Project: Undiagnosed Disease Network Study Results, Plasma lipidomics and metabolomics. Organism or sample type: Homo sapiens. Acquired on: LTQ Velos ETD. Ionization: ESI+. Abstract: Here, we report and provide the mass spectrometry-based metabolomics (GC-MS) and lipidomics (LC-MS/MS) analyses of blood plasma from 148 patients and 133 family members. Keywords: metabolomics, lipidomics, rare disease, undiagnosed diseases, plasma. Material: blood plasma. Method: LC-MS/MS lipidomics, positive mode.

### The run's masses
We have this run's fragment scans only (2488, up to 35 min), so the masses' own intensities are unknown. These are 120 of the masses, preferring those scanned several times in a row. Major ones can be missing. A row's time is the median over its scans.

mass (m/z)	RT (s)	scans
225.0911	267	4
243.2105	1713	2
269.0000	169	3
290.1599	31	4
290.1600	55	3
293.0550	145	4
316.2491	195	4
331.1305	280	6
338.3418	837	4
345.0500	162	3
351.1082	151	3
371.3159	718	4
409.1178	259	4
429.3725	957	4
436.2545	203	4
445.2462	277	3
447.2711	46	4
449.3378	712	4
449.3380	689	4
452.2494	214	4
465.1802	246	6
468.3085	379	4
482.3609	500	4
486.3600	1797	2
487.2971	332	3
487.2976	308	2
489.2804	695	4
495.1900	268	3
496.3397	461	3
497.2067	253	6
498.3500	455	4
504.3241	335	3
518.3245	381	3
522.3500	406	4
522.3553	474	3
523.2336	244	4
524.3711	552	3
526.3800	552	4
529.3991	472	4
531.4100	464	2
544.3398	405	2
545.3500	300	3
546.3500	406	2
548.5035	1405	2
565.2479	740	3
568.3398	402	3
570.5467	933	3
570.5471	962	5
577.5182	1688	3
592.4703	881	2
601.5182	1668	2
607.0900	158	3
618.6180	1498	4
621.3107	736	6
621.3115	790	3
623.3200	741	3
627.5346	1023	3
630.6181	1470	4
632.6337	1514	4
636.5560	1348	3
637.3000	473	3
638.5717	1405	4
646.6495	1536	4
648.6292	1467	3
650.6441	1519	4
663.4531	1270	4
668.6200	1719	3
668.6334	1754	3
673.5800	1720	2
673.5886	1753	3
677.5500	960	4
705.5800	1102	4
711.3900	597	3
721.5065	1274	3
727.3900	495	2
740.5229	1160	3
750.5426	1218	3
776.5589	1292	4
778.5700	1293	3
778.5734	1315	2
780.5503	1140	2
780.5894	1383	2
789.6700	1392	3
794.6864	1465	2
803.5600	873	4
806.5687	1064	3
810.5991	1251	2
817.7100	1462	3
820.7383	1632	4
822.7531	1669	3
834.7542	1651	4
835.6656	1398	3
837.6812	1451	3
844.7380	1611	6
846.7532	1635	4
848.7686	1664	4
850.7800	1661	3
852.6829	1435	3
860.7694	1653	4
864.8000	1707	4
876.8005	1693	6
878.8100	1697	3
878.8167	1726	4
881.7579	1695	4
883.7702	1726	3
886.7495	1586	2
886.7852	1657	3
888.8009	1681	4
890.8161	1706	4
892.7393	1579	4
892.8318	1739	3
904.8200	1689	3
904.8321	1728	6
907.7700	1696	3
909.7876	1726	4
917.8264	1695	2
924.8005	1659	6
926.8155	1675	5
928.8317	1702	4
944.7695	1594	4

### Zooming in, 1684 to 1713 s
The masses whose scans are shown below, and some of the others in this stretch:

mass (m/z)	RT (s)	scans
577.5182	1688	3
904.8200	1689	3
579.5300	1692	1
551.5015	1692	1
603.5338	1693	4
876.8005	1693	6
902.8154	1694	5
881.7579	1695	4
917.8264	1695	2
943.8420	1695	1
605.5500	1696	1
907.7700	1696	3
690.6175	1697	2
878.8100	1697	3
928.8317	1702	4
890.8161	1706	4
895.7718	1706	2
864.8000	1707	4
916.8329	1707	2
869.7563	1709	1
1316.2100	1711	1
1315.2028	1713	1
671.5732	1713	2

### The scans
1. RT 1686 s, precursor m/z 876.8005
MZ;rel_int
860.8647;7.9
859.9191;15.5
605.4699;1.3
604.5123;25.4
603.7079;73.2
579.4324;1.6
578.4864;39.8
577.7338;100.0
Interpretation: Best ion formula, uncertain: C55H106NO6+. A better scan would help confirm this.

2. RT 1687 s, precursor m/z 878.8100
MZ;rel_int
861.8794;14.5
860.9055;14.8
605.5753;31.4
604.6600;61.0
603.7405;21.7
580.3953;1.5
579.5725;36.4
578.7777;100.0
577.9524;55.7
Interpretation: Best ion formula, uncertain: C55H106NO6+. What was isolated is the M+2 isotope of that ion.

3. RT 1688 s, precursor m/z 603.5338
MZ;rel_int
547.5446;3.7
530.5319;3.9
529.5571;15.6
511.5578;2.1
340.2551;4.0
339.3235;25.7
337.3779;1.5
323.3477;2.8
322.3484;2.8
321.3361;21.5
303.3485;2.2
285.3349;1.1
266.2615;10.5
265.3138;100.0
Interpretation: The ion is C39H71O4+. A better scan would help confirm this.

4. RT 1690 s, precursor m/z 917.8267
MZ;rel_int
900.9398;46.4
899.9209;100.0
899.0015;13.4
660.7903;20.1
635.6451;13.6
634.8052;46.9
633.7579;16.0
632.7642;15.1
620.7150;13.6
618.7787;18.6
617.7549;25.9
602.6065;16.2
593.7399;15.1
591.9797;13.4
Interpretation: Best ion formula, uncertain: C57H109N2O6+. A better scan would help confirm this.

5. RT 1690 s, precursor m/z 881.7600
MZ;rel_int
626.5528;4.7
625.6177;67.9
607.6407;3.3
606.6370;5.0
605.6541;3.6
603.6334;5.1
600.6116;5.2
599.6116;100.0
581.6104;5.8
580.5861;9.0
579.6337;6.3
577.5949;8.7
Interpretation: Ion C55H102NaO6+, likely [M+Na]+ of C55H102O6; structure open. (p = 0.90) Likely class: Glycerolipids. A better scan would help confirm this.

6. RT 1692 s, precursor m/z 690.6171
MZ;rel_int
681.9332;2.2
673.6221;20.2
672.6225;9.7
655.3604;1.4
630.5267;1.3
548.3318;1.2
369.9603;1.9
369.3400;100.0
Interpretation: Best ion formula, uncertain: C47H80NO2+. (p = 0.85)

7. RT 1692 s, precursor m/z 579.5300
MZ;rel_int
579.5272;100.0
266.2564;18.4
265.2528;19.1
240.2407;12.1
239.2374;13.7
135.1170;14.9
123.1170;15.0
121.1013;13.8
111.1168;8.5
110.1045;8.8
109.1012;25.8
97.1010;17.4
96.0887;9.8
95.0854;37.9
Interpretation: Low-mass fragments fit 135.1170 C10H15+, 123.1170 C9H15+, 109.1012 C8H13+, 97.1010 C7H13+, 95.0854 C7H11+.

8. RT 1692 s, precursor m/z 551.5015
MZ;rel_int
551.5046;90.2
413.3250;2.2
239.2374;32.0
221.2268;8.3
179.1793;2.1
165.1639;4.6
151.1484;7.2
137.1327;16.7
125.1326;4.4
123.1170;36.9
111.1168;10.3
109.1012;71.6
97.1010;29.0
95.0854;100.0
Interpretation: The ion is C35H67O4+. (p = 1.00)

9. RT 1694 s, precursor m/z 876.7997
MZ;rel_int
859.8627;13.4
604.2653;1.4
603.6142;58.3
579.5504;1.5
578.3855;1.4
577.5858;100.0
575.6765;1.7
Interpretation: Appears at about the same time as scan 5, and the two masses fit one molecule, C55H102O6, as [M+Na]+ there and [M+NH4]+ here. The ion is then C55H106NO6+.

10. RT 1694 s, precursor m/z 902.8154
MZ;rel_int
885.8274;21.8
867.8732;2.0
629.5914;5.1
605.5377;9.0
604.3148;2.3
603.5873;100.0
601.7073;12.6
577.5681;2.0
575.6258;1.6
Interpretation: The ion is C57H108NO6+. A better scan would help confirm this.

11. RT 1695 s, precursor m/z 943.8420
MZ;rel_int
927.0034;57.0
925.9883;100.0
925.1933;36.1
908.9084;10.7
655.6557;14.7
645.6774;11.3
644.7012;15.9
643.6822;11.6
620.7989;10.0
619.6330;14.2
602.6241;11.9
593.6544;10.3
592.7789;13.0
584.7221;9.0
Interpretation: Best ion formula, uncertain: C59H111N2O6+. This ion alone may not settle the call.

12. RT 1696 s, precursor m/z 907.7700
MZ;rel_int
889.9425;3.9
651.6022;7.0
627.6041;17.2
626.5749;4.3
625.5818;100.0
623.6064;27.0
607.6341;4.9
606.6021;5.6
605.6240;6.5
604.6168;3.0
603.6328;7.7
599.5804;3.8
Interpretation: The ion is C57H104NaO6+. A better scan would help confirm this.

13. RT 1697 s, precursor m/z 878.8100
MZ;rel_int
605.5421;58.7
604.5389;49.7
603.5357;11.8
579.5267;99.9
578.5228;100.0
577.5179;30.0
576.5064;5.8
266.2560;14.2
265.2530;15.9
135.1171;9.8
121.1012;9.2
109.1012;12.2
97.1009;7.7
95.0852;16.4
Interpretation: Best ion formula, uncertain: C55H106NO6+. What was isolated is the M+2 isotope of that ion.

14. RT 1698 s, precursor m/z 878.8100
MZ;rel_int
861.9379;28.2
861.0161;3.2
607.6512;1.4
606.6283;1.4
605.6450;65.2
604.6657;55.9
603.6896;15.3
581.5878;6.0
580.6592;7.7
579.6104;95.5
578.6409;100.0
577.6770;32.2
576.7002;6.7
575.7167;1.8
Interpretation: Best ion formula, uncertain: C55H106NO6+. What was isolated is the M+2 isotope of that ion.

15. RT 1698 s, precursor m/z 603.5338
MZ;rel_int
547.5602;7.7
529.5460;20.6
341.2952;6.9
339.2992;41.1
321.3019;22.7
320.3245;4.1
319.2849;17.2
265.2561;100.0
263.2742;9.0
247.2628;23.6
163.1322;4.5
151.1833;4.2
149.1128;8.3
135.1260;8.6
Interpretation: Best ion formula, uncertain: C39H71O4+.

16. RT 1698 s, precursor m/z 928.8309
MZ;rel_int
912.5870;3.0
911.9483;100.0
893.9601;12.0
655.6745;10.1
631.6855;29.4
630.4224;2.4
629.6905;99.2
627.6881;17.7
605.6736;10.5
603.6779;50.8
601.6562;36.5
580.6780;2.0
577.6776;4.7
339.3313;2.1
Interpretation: Best ion formula, uncertain: C59H110NO6+.

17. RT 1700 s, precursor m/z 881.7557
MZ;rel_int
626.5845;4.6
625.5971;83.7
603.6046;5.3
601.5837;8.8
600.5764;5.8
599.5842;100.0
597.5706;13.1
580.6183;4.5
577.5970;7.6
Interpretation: The ion is C55H102NaO6+. A better scan would help confirm this.

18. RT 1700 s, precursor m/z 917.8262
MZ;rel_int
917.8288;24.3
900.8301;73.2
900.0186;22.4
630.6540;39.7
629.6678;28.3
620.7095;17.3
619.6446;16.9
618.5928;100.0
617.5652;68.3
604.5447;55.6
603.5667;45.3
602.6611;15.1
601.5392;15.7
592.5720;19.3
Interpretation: Best ion formula, uncertain: C57H109N2O6+. This ion alone may not settle the call. (p = 0.77)

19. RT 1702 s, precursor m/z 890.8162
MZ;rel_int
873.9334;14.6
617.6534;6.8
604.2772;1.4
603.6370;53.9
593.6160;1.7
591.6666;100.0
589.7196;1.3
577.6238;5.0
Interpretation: The ion is C56H108NO6+. (p = 0.98) Likely class: Glycerolipids. A better scan would help confirm this.

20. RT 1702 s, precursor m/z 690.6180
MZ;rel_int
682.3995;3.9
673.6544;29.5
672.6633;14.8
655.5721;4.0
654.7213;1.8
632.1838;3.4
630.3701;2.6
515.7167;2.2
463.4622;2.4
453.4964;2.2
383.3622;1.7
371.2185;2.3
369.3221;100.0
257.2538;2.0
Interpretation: Best ion formula, uncertain: C47H80NO2+. A better scan would help confirm this. Some main peaks are unassigned, so the spectrum may be mixed.

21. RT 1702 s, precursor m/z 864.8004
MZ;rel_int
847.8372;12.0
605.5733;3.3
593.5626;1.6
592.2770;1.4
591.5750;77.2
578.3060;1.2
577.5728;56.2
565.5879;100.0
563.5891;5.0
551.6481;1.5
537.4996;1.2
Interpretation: The ion is C54H106NO6+. A better scan would help confirm this.

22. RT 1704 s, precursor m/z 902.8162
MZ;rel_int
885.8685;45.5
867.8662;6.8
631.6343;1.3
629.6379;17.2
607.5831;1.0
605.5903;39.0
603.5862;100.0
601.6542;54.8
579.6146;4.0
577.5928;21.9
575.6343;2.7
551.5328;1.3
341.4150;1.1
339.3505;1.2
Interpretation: Best ion formula, uncertain: C57H108NO6+.

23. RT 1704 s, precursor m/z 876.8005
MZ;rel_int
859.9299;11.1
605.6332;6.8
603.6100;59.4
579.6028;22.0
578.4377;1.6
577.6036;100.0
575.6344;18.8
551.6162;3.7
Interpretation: This mass peaks at the same time as that of scan 5, and the two masses fit one molecule, C55H102O6, as [M+Na]+ there and [M+NH4]+ here. The ion is then C55H106NO6+.

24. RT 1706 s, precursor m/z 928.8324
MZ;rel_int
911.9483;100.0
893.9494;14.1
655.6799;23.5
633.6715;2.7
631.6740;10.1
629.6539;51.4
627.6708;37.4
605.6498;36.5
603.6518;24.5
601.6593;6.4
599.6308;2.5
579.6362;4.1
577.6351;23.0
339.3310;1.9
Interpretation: Best ion formula, uncertain: C59H110NO6+.

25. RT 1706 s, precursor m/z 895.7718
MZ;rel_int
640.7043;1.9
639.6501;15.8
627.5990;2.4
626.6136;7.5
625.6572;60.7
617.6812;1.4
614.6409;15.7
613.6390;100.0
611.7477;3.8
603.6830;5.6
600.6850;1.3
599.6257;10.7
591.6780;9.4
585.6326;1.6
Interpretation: The ion is C56H104NaO6+. A better scan would help confirm this.

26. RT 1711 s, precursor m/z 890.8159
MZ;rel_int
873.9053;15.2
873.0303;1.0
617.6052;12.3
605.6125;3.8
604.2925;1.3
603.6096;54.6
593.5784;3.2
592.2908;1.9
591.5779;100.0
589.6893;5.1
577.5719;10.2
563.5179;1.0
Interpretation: Best ion formula, uncertain: C56H108NO6+.

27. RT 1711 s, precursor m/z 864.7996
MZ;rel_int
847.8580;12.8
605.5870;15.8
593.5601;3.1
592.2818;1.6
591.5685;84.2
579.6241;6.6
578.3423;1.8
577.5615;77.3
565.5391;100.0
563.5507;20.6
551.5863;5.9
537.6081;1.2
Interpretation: The ion is C54H106NO6+. A better scan would help confirm this.

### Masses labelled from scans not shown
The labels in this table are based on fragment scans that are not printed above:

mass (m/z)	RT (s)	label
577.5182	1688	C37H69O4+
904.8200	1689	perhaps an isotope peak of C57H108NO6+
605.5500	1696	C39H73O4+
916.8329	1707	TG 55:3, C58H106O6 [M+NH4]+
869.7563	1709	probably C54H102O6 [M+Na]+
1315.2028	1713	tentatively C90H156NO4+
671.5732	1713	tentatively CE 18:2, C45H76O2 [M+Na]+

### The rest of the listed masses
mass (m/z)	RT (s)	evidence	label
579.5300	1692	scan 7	unknown
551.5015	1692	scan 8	C35H67O4+
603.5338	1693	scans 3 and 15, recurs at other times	probably C39H71O4+ (perhaps background, or a peak's tail)
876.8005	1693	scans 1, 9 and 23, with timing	probably [M+NH4]+ of the molecule that gives 881.7579 (C55H102O6)
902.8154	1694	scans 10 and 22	probably C57H108NO6+
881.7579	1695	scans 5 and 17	probably C55H102O6 [M+Na]+
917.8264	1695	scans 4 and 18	tentatively C57H109N2O6+
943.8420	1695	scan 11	tentatively C59H111N2O6+
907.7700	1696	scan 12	probably C57H104NaO6+
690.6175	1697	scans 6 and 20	tentatively C47H80NO2+
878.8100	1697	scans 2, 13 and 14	perhaps an isotope peak of C55H106NO6+
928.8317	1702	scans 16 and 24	tentatively C59H110NO6+
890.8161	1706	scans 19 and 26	probably C56H108NO6+
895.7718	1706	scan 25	probably C56H104NaO6+
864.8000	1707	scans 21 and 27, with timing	probably [M+NH4]+ of the molecule that gives 869.7563 (C54H102O6)
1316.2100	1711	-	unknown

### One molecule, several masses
- At 1695 s, 2 masses probably come from one molecule, C55H102O6: 881.7579 [M+Na]+ and 876.8005 [M+NH4]+.
- At 1709 s, 2 masses probably come from one molecule, C54H102O6: 869.7563 [M+Na]+ and 864.8000 [M+NH4]+.